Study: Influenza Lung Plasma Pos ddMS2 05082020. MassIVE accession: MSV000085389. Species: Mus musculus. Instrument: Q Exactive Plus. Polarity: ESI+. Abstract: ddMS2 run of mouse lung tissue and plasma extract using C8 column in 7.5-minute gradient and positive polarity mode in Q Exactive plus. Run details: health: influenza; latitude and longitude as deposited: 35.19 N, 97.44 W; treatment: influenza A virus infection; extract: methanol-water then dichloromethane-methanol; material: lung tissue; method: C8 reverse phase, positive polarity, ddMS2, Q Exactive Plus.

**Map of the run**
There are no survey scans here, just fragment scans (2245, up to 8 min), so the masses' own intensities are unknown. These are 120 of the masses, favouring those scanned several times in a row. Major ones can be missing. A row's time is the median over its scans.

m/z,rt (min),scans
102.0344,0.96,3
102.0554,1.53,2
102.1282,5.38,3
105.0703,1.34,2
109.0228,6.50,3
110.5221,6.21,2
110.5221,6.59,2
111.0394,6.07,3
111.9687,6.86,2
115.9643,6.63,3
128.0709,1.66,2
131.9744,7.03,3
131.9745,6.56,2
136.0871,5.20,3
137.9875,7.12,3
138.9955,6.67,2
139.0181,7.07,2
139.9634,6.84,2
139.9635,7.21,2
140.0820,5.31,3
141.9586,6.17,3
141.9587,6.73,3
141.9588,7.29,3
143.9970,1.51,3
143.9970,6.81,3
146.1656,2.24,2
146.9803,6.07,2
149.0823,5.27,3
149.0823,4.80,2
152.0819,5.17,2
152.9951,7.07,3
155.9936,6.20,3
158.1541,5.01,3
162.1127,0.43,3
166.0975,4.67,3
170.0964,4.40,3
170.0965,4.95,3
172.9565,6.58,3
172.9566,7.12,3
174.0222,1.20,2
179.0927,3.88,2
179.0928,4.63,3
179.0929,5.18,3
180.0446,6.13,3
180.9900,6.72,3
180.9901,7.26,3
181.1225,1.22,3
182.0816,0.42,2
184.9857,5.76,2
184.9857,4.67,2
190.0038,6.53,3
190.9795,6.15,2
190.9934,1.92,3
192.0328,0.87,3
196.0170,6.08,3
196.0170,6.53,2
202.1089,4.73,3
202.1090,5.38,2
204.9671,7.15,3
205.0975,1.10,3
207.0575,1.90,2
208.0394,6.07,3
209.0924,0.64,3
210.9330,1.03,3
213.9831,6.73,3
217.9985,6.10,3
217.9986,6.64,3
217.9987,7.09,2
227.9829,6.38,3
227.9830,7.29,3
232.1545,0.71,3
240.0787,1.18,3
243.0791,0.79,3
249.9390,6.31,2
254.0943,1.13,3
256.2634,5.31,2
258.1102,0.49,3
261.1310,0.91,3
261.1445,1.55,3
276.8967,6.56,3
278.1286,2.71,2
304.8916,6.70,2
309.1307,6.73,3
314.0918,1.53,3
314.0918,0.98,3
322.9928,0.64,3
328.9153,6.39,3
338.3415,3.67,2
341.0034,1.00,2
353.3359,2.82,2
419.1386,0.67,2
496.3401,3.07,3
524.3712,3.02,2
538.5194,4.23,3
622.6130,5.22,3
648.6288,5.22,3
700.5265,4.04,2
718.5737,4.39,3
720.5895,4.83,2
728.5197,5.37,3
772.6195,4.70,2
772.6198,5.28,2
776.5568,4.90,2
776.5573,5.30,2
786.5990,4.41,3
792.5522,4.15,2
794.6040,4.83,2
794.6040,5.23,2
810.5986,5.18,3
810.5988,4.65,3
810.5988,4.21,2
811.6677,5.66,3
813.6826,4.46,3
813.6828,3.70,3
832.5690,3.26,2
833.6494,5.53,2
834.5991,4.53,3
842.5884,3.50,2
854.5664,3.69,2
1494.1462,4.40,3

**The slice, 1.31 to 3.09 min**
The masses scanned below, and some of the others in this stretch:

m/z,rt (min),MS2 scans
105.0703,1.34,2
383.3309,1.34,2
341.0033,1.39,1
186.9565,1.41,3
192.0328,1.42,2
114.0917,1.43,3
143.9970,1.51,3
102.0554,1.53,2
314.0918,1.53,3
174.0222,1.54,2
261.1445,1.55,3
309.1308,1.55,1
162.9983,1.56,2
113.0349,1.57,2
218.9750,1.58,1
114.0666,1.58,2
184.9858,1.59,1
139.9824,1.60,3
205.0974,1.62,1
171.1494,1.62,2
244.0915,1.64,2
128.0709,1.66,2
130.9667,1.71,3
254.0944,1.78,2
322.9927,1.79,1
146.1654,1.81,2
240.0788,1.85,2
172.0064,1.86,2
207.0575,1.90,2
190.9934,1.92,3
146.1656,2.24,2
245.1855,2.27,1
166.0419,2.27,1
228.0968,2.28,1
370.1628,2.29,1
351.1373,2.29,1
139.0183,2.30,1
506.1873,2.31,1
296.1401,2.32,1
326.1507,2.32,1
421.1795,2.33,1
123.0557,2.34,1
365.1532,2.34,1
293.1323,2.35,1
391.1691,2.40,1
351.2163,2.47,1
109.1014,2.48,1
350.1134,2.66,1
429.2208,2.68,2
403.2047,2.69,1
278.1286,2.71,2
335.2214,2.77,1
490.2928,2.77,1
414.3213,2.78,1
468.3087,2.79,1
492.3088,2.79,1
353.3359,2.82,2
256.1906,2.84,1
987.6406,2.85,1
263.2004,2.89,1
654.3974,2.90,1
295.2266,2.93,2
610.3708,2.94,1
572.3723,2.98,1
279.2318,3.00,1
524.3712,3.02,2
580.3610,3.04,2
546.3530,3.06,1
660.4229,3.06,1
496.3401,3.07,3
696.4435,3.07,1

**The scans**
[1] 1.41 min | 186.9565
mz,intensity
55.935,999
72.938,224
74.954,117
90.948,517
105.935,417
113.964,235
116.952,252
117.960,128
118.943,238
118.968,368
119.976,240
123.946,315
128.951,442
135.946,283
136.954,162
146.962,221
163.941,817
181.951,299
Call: Likely inorganic or metal-containing ion.

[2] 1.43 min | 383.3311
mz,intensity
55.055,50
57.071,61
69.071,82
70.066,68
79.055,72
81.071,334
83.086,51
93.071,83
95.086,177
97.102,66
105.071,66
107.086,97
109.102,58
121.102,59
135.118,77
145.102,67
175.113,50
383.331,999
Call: Small ions: 145.102 C11H13+, 135.118 C10H15+, 121.102 C9H13+, 109.102 C8H13+, 107.086 C8H11+, 105.071 C8H9+, 97.102 C7H13+, 95.086 C7H11+, 93.071 C7H9+, 83.086 C6H11+, 81.071 C6H9+, 79.055 C6H7+, 70.066 C4H8N+, 69.071 C5H9+, 57.071 C4H9+, 55.055 C4H7+. Often a marker: 70.066 (proline immonium); isomers are possible. Formula: undetermined. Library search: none.

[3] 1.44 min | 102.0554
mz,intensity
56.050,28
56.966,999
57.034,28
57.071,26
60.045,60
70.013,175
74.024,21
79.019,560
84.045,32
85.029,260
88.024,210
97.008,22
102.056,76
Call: Best ion formula, uncertain: C4H8NO2+. Much of the strong signal is not assigned to this ion.

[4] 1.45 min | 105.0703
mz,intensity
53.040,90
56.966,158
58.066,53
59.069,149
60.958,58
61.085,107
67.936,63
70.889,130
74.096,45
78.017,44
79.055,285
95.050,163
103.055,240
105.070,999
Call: Composition C8H9+; not identified further.

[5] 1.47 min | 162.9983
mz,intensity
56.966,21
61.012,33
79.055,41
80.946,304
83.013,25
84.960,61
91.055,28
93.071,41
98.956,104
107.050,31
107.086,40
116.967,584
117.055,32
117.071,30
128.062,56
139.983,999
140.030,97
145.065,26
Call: Likely inorganic or metal-containing ion. A better scan would help confirm this.

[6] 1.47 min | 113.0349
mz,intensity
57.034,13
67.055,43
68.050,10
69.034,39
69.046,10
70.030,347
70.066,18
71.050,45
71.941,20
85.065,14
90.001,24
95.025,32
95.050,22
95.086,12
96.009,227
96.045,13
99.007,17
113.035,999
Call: Likely Uracil, O=c1cc[nH]c(=O)[nH]1 (C4H4N2O2, [M+H]+).
Fragment ions: m/z 70.030 C3H4NO+ (loss of HNCO) | m/z 95.025 C4H3N2O+ (loss of H2O) | m/z 96.009 C4H2NO2+ (loss of NH3) | m/z 113.035 precursor
Candidates for C4H4N2O2 [M+H]+, with the chance of each: Uracil, O=c1cc[nH]c(=O)[nH]1, p=0.78 | not listed, p=0.22

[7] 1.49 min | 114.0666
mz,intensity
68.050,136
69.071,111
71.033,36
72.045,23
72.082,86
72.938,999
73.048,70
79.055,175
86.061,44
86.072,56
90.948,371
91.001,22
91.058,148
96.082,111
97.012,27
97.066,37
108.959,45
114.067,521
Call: Composition C4H8N3O+; not identified further. A better scan would help confirm this.

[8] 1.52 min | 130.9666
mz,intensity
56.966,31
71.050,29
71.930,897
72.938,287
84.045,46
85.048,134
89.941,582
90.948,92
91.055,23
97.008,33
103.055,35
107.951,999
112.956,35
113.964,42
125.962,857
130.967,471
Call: Likely inorganic or metal-containing ion.

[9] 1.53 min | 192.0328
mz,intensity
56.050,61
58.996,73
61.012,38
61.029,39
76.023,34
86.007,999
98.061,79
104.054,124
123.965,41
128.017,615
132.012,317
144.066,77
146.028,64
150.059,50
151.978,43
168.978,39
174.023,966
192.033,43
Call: Likely formula C6H9NO4S ([M+H]+, ion C6H10NO4S+).
Fragment ions: m/z 56.050 C3H6N+ (loss of C3H4O4S) | m/z 58.996 C2H3S+ (loss of C4H7NO4) | m/z 86.007 C3H4NS+ (loss of C3H6O4) | m/z 98.061 C5H8NO+ (loss of CH2O3S) | m/z 104.054 C4H10NS+ (loss of C2O4) | m/z 128.017 C5H6NOS+ (loss of CH2O2 + H2O) | m/z 132.012 C4H6NO2S+ (loss of C2H4O2) | m/z 144.066 C6H10NO3+ (loss of OS) | m/z 146.028 C5H8NO2S+ (loss of CH2O2) | m/z 174.023 C6H8NO3S+ (loss of H2O) | m/z 192.033 precursor
Candidates for C6H9NO4S [M+H]+, with the chance of each: 2-(carboxymethyl)-1,3-thiazolidine-4-carboxylic acid, O=C(O)CC1NC(C(=O)O)CS1, p=0.11 | 2-(2-oxopropanoylamino)-3-sulfanylpropanoic acid, CC(=O)C(=O)NC(CS)C(=O)O (in silico), p=0.06 | 2-methyl-1,3-thiazolidine-2,4-dicarboxylic acid, CC1(C(=O)O)NC(C(=O)O)CS1, p=0.04 | not listed, p=0.79

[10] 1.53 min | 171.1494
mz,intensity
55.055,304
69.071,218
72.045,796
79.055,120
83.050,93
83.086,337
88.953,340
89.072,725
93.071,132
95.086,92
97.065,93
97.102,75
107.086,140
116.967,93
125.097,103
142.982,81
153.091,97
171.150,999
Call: Likely formula C9H18N2O ([M+H]+, ion C9H19N2O+).
Fragment ions: m/z 55.055 C4H7+ (loss of C5H12N2O) | m/z 69.071 C5H9+ (loss of C4H10N2O) | m/z 72.045 C3H6NO+ (loss of C6H13N) | m/z 79.055 C6H7+ | m/z 83.050 C5H7O+ (loss of C4H12N2) | m/z 83.086 C6H11+ (loss of C3H8N2O) | m/z 89.072 C3H9N2O+ (loss of C6H10) | m/z 93.071 C7H9+ | m/z 95.086 C7H11+ (loss of C2H8N2O) | m/z 97.065 C6H9O+ (loss of C3H10N2) | m/z 97.102 C7H13+ (loss of C2H6N2O) | m/z 107.086 C8H11+ | m/z 125.097 C8H13O+ (loss of CH6N2) | m/z 171.150 precursor

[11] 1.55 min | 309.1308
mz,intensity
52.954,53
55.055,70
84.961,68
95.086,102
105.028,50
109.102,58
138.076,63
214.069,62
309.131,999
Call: Best ion formula, uncertain: C14H22NaO6+. A better scan would help confirm this.

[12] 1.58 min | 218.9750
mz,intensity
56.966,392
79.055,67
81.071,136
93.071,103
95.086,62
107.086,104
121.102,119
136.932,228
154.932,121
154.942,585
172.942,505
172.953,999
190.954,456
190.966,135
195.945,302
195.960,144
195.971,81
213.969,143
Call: Likely inorganic or metal-containing ion.

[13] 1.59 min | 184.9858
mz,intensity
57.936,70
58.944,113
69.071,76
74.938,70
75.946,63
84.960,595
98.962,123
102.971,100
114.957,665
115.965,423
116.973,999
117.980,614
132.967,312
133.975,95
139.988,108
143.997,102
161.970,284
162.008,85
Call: Likely inorganic or metal-containing ion.

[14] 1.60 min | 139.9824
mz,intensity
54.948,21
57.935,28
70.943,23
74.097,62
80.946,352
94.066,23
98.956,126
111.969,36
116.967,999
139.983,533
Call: Likely inorganic or metal-containing ion.

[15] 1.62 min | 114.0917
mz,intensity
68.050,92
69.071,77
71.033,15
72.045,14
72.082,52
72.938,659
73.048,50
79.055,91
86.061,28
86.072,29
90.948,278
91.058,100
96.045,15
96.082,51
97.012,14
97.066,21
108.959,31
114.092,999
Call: Likely formula C6H11NO ([M+H]+, ion C6H12NO+).

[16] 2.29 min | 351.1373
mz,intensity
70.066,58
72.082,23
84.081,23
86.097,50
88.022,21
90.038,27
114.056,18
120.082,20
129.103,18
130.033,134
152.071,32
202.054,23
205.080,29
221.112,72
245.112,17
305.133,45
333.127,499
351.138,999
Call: Small ions: 86.097 C5H12N+, 70.066 C4H8N+. Formula: undetermined. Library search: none.

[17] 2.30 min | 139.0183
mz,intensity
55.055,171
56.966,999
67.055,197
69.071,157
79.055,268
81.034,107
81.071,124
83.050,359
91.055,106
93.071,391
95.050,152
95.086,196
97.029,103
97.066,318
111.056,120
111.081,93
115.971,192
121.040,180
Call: Probably not a sample metabolite as such: calcium adduct ion, CaC4H7N2O+. A better scan would help confirm this.

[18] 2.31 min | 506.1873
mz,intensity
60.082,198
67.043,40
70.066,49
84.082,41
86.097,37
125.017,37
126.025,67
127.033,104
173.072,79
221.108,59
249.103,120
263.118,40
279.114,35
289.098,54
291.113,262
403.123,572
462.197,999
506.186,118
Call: Best ion formula, uncertain: C21H32NO13+. The call may need more than this one scan.

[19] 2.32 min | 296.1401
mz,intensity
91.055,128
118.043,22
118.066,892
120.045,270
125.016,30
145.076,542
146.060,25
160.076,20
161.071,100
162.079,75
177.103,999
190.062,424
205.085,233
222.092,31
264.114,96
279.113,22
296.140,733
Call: Ranked ion formulas (unconfirmed): C17H18N3O2+ 0.82. If right, neutral C17H17N3O2, [M+H]+. Assuming C17H18N3O2+: assigned product ions: 264.114 C16H14N3O+, 190.062 C9H8N3O2+, 177.103 C10H13N2O+, 161.071 C9H9N2O+, 145.076 C9H9N2+, 120.045 C7H6NO+, 118.066 C8H8N+, 91.055 C7H7+. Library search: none.

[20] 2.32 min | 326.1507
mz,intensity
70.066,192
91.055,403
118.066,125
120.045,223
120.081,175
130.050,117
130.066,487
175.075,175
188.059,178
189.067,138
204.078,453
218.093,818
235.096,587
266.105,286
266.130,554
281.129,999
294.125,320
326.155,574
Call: Precursor loses C2H4O2 to 266.130. Small ions: 130.066 C9H8N+, 130.050 C5H8NO3+, 120.081 C8H10N+, 118.066 C8H8N+, 91.055 C7H7+, 70.066 C4H8N+. Often a marker: 130.066 (indole methylene), 120.081 (phenylalanine immonium), 91.055 (benzyl or tropylium); isomers are possible. Formula: undetermined. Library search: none.

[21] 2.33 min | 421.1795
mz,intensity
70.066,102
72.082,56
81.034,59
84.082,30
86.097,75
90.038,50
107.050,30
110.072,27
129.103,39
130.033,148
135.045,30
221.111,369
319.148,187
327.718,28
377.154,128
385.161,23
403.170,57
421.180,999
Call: Precursor loses H2O to 403.170. Ranked ion formulas (unconfirmed): C21H29N2O5S+ 0.82. If right, neutral C21H28N2O5S, [M+H]+. Assuming C21H29N2O5S+: assigned ions: 403.170 C21H27N2O4S+, 385.161 C21H25N2O3S+, 377.154 C19H25N2O4S+, 221.111 C12H17N2S+, 135.045 C8H7O2+, 130.033 C5H8NOS+, 129.103 C6H13N2O+, 107.050 C7H7O+, 90.038 C3H8NS+, 86.097 C5H12N+, 84.082 C5H10N+, 81.034 C5H5O+, 72.082 C4H10N+, 70.066 C4H8N+. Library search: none.

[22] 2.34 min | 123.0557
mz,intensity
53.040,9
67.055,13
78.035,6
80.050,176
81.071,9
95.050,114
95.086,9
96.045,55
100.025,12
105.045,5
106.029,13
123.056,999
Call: [M+H]+ of C6H6N2O; a weak lead is Nicotinamide, NC(=O)c1cccnc1 or something close to it. Likely class: Pyridines and derivatives.
Fragment ions: m/z 53.040 C4H5+ (loss of C2H2N2O) | m/z 67.055 C5H7+ (loss of CN2O) | m/z 80.050 C5H6N+ (loss of HNCO) | m/z 96.045 C5H6NO+ (loss of HCN) | m/z 106.029 C6H4NO+ (loss of NH3) | m/z 123.056 precursor
Candidates for C6H6N2O [M+H]+, with the chance of each: Nicotinamide, NC(=O)c1cccnc1, p=0.48 | not listed, p=0.52

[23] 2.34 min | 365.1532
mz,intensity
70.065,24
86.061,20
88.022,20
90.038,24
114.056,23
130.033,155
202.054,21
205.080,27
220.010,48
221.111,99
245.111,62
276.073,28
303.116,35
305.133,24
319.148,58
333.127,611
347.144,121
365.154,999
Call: Precursor loses H2O to 347.144. Ranked ion formulas (unconfirmed): C18H25N2O4S+ 0.84. If right, neutral C18H24N2O4S, [M+H]+. Assuming C18H25N2O4S+: fragments: 347.144 C18H23N2O3S+, 333.127 C17H21N2O3S+, 221.111 C12H17N2S+, 205.080 C11H13N2S+, 130.033 C5H8NOS+. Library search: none.

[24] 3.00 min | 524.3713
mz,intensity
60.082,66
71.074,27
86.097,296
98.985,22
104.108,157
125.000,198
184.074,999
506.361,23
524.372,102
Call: lysophosphatidylcholine; LPC 18:0; C26H54NO7P; [M+H]+. Branching and the place of the chain on the backbone are not determined.
Fragment ions: m/z 60.082 C3H10N+ | m/z 86.097 C5H12N+ | m/z 104.108 C5H14NO+ | m/z 125.000 C2H6O4P+ | m/z 184.074 C5H15NO4P+ | m/z 524.372 precursor

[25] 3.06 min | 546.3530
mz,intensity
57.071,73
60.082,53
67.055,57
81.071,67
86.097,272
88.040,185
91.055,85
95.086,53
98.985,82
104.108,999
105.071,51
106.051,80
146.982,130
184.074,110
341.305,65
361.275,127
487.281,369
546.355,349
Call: Comes out with scan 24, and the two masses fit one molecule, C26H54NO7P, as [M+H]+ there and [M+Na]+ here. [M+Na]+ of C26H54NO7P. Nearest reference: LPC 18:0; the fit is partial.
Fragment ions: m/z 57.071 C4H9+ | m/z 60.082 C3H10N+ | m/z 81.071 C6H9+ | m/z 86.097 C5H12N+ | m/z 95.086 C7H11+ | m/z 104.108 C5H14NO+ | m/z 146.982 C2H5NaO4P+ | m/z 487.281 C23H45NaO7P+ (loss of C3H9N) | m/z 546.355 precursor

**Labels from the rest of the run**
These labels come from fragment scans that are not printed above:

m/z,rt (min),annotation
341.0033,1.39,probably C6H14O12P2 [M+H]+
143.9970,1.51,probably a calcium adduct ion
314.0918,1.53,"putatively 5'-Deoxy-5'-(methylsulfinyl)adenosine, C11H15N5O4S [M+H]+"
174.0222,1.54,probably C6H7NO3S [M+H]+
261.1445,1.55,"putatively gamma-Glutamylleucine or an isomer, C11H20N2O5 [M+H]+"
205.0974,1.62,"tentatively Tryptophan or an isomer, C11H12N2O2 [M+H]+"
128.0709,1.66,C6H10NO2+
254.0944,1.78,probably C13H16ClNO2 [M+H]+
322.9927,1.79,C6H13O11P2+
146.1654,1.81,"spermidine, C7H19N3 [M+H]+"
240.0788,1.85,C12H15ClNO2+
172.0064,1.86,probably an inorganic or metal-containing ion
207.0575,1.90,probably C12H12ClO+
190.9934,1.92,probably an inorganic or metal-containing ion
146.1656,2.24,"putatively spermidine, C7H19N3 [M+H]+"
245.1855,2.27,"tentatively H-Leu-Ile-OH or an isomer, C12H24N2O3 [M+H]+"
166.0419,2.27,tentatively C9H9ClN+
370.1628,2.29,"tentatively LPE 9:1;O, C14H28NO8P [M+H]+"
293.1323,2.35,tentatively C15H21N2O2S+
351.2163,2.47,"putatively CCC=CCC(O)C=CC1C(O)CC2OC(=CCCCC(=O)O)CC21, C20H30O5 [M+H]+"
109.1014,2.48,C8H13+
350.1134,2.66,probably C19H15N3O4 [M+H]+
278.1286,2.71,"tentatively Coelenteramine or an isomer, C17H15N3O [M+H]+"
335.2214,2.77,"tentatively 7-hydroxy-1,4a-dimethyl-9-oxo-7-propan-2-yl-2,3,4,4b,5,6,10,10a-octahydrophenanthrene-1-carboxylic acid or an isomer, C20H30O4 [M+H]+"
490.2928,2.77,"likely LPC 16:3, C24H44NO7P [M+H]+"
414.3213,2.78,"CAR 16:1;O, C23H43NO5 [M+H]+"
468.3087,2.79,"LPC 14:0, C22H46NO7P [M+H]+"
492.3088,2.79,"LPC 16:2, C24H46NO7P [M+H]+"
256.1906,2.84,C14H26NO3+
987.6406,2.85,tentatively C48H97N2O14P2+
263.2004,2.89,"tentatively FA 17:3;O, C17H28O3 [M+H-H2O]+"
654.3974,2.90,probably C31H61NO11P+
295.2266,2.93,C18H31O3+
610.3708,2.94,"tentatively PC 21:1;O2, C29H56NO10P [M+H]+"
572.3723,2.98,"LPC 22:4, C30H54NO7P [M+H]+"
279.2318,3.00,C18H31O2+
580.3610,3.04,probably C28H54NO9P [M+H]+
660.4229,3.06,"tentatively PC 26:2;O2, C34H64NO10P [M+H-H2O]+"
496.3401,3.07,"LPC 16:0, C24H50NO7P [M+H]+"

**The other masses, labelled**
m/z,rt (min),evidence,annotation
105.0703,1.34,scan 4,probably C8H9+
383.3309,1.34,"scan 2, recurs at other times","unknown (perhaps background, or a peak's tail)"
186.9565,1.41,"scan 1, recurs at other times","probably an inorganic or metal-containing ion (perhaps background, or a peak's tail)"
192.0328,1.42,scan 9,probably C6H9NO4S [M+H]+
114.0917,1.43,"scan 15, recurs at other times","probably C6H11NO [M+H]+ (perhaps background, or a peak's tail)"
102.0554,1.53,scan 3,tentatively C4H8NO2+ (the spectrum may be mixed)
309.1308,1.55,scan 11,tentatively C14H22NaO6+
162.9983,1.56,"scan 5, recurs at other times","probably an inorganic or metal-containing ion (perhaps background, or a peak's tail)"
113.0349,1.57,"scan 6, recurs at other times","likely Uracil, C4H4N2O2 [M+H]+ (perhaps background, or a peak's tail)"
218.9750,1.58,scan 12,probably an inorganic or metal-containing ion
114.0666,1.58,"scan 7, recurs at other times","probably C4H8N3O+ (perhaps background, or a peak's tail)"
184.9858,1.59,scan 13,probably an inorganic or metal-containing ion
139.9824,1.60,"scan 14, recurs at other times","probably an inorganic or metal-containing ion (perhaps background, or a peak's tail)"
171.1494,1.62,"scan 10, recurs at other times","probably C9H18N2O [M+H]+ (perhaps background, or a peak's tail)"
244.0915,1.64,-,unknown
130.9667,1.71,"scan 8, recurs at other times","probably an inorganic or metal-containing ion (perhaps background, or a peak's tail)"
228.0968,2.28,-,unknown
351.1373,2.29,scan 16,unknown
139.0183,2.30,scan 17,probably a calcium adduct ion
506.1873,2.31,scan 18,tentatively C21H32NO13+
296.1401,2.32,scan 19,unknown
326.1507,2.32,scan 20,unknown
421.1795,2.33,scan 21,unknown
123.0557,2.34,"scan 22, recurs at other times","tentatively Nicotinamide or an isomer, C6H6N2O [M+H]+ (perhaps background, or a peak's tail)"
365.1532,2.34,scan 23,unknown
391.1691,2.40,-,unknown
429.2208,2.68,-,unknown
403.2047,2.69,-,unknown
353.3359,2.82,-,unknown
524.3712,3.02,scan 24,"LPC 18:0, C26H54NO7P [M+H]+"
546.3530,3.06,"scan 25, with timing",probably [M+Na]+ of the molecule that gives 524.3712 (LPC 18:0)
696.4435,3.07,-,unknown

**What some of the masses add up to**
- At 3.02 min, 2 masses probably come from one molecule, LPC 18:0 (C26H54NO7P): 524.3712 [M+H]+ and 546.3530 [M+Na]+.